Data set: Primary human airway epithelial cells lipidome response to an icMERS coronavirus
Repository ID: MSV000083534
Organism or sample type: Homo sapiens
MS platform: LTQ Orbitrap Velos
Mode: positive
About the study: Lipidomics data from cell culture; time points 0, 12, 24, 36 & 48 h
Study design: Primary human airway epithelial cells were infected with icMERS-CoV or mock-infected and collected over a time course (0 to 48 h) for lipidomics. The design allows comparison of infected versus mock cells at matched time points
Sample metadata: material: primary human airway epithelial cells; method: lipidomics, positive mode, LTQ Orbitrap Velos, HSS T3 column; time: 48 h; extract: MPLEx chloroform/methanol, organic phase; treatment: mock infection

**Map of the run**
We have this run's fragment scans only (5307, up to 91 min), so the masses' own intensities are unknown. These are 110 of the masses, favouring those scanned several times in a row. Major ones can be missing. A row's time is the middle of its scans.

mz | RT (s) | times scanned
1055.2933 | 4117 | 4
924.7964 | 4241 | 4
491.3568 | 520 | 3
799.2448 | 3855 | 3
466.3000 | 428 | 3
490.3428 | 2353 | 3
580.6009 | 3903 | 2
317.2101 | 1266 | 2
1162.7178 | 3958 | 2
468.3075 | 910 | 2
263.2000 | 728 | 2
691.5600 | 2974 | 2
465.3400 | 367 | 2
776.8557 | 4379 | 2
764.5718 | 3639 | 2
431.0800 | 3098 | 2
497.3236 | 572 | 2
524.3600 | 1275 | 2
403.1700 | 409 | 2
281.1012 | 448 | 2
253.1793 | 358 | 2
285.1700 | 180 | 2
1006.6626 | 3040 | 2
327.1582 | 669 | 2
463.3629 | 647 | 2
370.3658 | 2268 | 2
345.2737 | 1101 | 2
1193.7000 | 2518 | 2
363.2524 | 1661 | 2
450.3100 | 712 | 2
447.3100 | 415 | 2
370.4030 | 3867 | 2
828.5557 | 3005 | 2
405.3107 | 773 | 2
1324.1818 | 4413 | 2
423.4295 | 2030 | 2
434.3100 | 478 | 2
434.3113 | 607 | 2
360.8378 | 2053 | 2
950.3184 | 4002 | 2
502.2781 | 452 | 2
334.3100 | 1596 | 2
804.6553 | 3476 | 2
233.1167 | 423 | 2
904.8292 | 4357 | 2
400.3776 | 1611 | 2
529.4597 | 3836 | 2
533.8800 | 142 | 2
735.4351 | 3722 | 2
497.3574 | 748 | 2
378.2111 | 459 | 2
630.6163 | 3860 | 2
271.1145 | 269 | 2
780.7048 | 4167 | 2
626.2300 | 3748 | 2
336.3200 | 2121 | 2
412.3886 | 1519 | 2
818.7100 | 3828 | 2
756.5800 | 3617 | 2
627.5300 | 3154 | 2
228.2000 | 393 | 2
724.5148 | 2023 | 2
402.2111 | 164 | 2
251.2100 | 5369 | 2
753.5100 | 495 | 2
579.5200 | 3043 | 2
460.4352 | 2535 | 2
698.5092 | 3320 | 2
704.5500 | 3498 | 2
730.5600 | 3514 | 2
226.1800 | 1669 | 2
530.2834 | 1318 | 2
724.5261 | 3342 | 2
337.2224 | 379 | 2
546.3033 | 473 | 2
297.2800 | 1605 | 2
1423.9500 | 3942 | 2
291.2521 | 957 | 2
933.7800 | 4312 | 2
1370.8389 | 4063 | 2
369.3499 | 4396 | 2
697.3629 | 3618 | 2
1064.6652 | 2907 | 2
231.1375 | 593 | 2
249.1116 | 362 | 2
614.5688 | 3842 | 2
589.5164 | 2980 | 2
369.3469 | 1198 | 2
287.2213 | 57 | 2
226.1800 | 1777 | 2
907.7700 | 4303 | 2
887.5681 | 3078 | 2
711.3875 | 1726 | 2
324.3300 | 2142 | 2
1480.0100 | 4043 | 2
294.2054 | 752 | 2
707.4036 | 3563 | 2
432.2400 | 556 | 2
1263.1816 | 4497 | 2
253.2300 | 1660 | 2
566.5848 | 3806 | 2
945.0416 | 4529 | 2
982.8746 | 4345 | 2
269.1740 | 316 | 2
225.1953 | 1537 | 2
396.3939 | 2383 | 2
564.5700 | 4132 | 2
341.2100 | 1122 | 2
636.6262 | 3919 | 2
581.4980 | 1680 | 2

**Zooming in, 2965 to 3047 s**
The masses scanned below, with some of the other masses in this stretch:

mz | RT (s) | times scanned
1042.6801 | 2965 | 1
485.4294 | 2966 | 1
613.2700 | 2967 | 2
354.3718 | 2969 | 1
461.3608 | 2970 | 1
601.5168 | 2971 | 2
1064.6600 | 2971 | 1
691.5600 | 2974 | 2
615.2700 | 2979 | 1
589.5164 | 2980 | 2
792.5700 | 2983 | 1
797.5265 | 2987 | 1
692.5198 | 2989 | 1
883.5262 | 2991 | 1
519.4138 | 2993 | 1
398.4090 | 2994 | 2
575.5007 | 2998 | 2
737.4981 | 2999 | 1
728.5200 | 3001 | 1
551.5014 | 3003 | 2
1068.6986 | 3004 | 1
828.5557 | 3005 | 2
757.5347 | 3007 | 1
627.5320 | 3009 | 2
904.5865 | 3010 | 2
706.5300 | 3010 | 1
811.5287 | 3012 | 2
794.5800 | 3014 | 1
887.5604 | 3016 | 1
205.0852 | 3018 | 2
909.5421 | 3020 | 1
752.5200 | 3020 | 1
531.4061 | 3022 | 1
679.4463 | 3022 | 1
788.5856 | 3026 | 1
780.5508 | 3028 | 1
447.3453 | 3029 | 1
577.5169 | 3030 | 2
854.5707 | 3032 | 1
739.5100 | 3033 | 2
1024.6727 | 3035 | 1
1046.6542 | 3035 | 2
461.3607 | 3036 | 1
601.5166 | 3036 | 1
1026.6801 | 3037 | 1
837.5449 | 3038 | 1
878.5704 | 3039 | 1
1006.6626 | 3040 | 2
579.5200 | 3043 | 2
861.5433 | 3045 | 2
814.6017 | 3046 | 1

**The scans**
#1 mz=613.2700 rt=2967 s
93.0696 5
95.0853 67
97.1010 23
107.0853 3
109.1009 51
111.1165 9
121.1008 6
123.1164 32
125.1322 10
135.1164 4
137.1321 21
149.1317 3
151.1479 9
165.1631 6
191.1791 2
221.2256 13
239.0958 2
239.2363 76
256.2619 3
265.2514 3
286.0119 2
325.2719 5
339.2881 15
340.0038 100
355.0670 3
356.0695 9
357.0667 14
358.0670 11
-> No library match. Formula: undetermined. Low-mass fragments fit 165.1631 C12H21+, 151.1479 C11H19+, 137.1321 C10H17+, 125.1322 C9H17+, 123.1164 C9H15+, 121.1008 C9H13+, 111.1165 C8H15+, 109.1009 C8H13+, 97.1010 C7H13+, 95.0853 C7H11+.

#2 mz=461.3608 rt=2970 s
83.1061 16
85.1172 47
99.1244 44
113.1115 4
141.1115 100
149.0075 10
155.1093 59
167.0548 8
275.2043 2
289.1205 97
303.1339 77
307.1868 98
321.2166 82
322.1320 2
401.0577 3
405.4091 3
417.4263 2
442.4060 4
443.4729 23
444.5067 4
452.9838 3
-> The ion is C29H49O4+. A better scan would help confirm this. Much of the strong signal is not assigned to this ion.

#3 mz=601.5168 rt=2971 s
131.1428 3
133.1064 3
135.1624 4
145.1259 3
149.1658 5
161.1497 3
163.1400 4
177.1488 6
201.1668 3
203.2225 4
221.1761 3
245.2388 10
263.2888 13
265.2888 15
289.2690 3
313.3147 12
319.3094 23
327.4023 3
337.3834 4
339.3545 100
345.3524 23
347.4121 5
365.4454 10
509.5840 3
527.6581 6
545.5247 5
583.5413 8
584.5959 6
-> The ion is C39H69O4+. A better scan would help confirm this. Much of the strong signal is not assigned to this ion.

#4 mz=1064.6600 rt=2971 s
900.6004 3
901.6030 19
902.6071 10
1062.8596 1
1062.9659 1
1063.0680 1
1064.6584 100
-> Tentative composition C52H97NNaO19+. The selected precursor is its M+2 isotope peak. (p = 0.64)

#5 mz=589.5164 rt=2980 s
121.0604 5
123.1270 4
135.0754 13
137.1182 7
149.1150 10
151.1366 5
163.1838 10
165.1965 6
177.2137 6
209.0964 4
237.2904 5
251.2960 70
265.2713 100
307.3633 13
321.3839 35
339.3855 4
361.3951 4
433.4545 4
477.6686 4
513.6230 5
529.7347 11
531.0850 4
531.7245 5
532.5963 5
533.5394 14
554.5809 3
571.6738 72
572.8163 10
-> The ion is C38H69O4+. A better scan would help confirm this. Much of the strong signal is not assigned to this ion.

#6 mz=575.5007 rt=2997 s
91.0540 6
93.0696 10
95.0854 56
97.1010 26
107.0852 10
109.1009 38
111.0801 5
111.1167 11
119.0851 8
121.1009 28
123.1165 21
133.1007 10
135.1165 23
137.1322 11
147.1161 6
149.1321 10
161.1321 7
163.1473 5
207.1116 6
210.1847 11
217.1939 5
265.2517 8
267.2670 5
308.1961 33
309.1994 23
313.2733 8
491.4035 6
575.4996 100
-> Tentative composition C37H67O4+. (p = 0.65).
Assigned peaks: 575.4996 C37H67O4+ precursor; 313.2733 C19H37O3+; 308.1961 C18H28O4+•; 267.2670 C18H35O+; 265.2517 C18H33O+; 217.1939 C16H25+; 163.1473 C12H19+; 161.1321 C12H17+; 149.1321 C11H17+; 147.1161 C11H15+; 137.1322 C10H17+; 135.1165 C10H15+; 133.1007 C10H13+; 123.1165 C9H15+; 121.1009 C9H13+; 119.0851 C9H11+; 111.1167 C8H15+; 111.0801 C7H11O+; 109.1009 C8H13+; 107.0852 C8H11+; 97.1010 C7H13+; 95.0854 C7H11+; 93.0696 C7H9+; 91.0540 C7H7+

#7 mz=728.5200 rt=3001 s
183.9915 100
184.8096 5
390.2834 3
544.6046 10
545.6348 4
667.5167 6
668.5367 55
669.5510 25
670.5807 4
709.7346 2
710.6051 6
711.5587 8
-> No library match. Ranked ion formulas (unconfirmed): C40H75NO8P+, score 0.56. The first would be C40H74NO8P as [M+H]+.

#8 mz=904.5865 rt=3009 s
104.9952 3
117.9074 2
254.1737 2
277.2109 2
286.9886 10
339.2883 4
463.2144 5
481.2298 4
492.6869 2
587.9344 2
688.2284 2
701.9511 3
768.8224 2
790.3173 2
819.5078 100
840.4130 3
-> Tentative composition C47H87NO13P+. This ion alone may not settle the call.

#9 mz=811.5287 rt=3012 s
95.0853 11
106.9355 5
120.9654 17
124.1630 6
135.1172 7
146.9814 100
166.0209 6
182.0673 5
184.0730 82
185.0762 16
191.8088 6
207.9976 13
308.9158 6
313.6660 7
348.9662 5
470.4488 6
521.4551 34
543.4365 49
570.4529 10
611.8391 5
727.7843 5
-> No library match. Formula: undetermined. Low-mass fragments fit 135.1172 C10H15+, 95.0853 C7H11+.

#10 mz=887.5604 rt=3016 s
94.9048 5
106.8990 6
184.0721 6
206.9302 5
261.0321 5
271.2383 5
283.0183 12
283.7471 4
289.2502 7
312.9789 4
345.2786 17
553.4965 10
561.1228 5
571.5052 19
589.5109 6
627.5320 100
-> C47H84O13P+; most likely C47H83O13P as [M+H]+. No structure assigned. (p = 0.95). Likely class: Glycerophospholipids.
Assigned peaks: 627.5320 C41H71O4+; 571.5052 C38H67O3+; 553.4965 C38H65O2+; 345.2786 C23H37O2+

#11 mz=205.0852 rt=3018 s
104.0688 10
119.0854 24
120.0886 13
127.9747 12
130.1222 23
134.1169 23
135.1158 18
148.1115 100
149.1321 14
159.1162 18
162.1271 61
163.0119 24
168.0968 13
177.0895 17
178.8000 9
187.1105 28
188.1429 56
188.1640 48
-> Tentative composition C12H13O3+. The call may need more than this one scan.

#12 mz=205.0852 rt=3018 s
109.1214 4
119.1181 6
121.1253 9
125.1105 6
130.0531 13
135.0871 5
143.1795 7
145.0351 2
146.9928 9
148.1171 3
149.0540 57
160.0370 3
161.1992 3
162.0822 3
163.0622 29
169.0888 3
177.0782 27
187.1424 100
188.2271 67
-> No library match. Formula: undetermined. Losses from the precursor: C2H5NO2 to 130.0531.

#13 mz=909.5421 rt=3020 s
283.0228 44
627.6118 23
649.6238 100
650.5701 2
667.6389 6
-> Comes out with scan 10, and together they fit one molecule, C47H83O13P, as [M+H]+ there and [M+Na]+ here. [M+Na]+ of PI 38:4, C47H83O13P. This ion alone may not settle the call. (p = 0.92)

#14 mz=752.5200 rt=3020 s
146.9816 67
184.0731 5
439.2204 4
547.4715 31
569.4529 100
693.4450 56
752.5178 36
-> C40H76NNaO8P+; most likely C40H76NO8P as [M+Na]+. No structure assigned. (p = 0.98).
Assigned peaks: 752.5178 C40H76NNaO8P+ precursor; 693.4450 C37H67NaO8P+; 146.9816 C2H5NaO4P+

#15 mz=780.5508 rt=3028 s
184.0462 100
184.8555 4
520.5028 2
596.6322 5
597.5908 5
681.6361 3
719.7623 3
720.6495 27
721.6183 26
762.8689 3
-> Tentative composition C44H79NO8P+.

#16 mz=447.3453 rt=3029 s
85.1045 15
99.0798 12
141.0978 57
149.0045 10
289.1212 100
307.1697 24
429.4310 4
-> C28H47O4+; most likely C28H46O4 as [M+H]+. No structure assigned. Much of the strong signal is not assigned to this ion.

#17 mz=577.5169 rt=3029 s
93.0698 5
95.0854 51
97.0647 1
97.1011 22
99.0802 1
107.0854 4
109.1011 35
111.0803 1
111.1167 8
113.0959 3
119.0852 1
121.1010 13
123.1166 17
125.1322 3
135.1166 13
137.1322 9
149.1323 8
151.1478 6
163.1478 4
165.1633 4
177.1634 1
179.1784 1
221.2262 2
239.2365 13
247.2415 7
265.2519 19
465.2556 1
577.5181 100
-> The ion is C37H69O4+. (p = 1.00). Likely class: Glycerolipids.
Assigned peaks: 577.5181 C37H69O4+ precursor; 265.2519 C18H33O+; 247.2415 C18H31+; 239.2365 C16H31O+; 221.2262 C16H29+; 165.1633 C12H21+; 163.1478 C12H19+; 151.1478 C11H19+; 149.1323 C11H17+; 137.1322 C10H17+; 135.1166 C10H15+; 125.1322 C9H17+; 123.1166 C9H15+; 121.1010 C9H13+; 113.0959 C7H13O+; 111.1167 C8H15+; 109.1011 C8H13+; 107.0854 C8H11+; 97.1011 C7H13+; 95.0854 C7H11+; 93.0698 C7H9+

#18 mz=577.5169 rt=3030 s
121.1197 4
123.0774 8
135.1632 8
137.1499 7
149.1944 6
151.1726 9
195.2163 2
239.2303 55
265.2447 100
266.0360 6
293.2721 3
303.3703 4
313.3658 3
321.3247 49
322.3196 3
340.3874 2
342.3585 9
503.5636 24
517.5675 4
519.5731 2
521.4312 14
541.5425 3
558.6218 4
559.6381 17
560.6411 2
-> The ion is C37H69O4+. A better scan would help confirm this.

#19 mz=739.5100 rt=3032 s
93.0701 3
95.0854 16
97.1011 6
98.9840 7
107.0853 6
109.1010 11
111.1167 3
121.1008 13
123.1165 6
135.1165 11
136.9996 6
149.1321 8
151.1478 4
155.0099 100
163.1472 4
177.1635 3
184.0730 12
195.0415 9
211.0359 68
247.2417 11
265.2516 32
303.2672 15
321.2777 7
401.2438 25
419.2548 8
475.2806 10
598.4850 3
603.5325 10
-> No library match. Ranked ion formulas (unconfirmed): C43H72NaO8+, score 0.09. Low-mass fragments fit 149.1321 C11H17+, 135.1165 C10H15+, 123.1165 C9H15+, 121.1008 C9H13+, 109.1010 C8H13+, 107.0853 C8H11+, 97.1011 C7H13+, 95.0854 C7H11+.

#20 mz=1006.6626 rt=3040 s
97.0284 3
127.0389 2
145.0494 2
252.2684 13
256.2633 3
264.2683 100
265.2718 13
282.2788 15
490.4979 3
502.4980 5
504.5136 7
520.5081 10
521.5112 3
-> C52H96NO17+; most likely C52H97NO18 as [M+H-H2O]+. No structure assigned. (p = 0.97).
Ranked candidates for C52H97NO18 [M+H-H2O]+: CCCCCCCCCCCCCC=CC(O)C(COC1OC(CO)C(OC2OC(CO)C(OC3OC(CO)C(O)C(O)C3O)C(O)C2O)C(O)C1O)NC(=O)CCCCCCCCCCCCCCC (24%); iGb3Cer d18:1/16:0, CCCCCCCCCCCCCC=CC(O)C(COC1OC(CO)C(OC2OC(CO)C(O)C(OC3OC(CO)C(O)C(O)C3O)C2O)C(O)C1O)NC(=O)CCCCCCCCCCCCCCC (6%); CCCCCCCCCCCCCC=CC(O)C(COC1OC(COC2OC(COC3OC(CO)C(O)C(O)C3O)C(O)C(O)C2O)C(O)C(O)C1O)NC(=O)CCCCCCCCCCCCCCC (4%); something else (66%)
Assigned peaks: 504.5136 C34H66NO+; 502.4980 C34H64NO+; 282.2788 C18H36NO+; 264.2683 C18H34N+; 252.2684 C17H34N+

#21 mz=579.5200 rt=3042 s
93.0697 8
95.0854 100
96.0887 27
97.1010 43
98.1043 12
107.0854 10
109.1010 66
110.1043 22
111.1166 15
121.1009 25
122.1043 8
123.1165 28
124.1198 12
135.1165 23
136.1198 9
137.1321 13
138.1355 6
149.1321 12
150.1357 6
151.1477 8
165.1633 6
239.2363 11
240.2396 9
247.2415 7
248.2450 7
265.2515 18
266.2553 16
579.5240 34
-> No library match. Formula: undetermined. Low-mass fragments fit 165.1633 C12H21+, 151.1477 C11H19+, 149.1321 C11H17+, 137.1321 C10H17+, 135.1165 C10H15+, 123.1165 C9H15+, 121.1009 C9H13+, 111.1166 C8H15+, 109.1010 C8H13+, 107.0854 C8H11+, 97.1010 C7H13+, 95.0854 C7H11+, 93.0697 C7H9+.

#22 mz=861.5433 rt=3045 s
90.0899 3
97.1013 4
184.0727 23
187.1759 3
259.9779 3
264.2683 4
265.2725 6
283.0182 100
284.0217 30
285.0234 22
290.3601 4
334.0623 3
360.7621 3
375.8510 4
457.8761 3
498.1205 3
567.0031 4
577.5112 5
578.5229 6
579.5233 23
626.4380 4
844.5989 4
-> Tentative composition C43H83NaO13P+. (p = 0.66).
Assigned peaks: 283.0182 C6H13NaO9P+

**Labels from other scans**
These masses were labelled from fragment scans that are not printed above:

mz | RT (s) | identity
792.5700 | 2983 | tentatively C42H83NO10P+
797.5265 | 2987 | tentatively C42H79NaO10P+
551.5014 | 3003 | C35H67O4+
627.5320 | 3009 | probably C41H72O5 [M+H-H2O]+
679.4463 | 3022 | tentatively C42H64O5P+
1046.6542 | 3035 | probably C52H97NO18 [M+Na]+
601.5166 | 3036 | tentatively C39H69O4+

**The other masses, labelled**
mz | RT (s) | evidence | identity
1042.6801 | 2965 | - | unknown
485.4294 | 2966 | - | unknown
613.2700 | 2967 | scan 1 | unknown
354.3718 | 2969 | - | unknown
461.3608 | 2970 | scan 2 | probably C29H49O4+ (the spectrum may be mixed)
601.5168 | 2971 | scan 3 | probably C39H69O4+ (the spectrum may be mixed)
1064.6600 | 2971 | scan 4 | perhaps an isotope peak of C52H97NNaO19+
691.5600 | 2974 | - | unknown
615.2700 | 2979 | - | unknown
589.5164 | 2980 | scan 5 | probably C38H69O4+ (the spectrum may be mixed)
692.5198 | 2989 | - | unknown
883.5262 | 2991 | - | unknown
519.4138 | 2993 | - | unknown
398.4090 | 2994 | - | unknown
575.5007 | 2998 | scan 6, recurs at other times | tentatively C37H67O4+ (perhaps background, or a peak's tail)
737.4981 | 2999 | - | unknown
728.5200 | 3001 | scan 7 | unknown
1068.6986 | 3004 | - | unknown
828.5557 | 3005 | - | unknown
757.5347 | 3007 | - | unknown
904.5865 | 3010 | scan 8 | tentatively C47H87NO13P+
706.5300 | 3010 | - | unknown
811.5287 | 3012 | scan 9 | unknown
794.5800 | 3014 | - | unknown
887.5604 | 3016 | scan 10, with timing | probably [M+H]+ of the molecule that gives 909.5421 (likely PI 38:4)
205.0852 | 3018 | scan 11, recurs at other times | tentatively C12H13O3+ (perhaps background, or a peak's tail)
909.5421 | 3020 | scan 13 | likely PI 38:4, C47H83O13P [M+Na]+
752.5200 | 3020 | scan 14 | probably C40H76NO8P [M+Na]+
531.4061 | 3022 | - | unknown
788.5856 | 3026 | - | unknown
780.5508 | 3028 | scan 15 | tentatively C44H79NO8P+
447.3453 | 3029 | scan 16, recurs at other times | probably C28H46O4 [M+H]+ (the spectrum may be mixed) (perhaps background, or a peak's tail)
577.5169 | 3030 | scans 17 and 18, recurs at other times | C37H69O4+ (perhaps background, or a peak's tail)
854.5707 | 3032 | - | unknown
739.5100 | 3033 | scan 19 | unknown
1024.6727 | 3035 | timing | probably [M+H]+ of the molecule that gives 1046.6542 (C52H97NO18)
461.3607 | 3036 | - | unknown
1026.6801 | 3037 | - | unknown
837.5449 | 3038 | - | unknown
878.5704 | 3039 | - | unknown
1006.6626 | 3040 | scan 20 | probably C52H97NO18 [M+H-H2O]+
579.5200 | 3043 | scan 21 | unknown
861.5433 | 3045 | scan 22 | tentatively C43H83NaO13P+
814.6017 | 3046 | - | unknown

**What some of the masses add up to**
- At 3020 s, 2 masses probably come from one molecule, likely PI 38:4 (C47H83O13P): 909.5421 [M+Na]+ and 887.5604 [M+H]+.
- At 3035 s, 2 masses probably come from one molecule, C52H97NO18: 1046.6542 [M+Na]+ and 1024.6727 [M+H]+.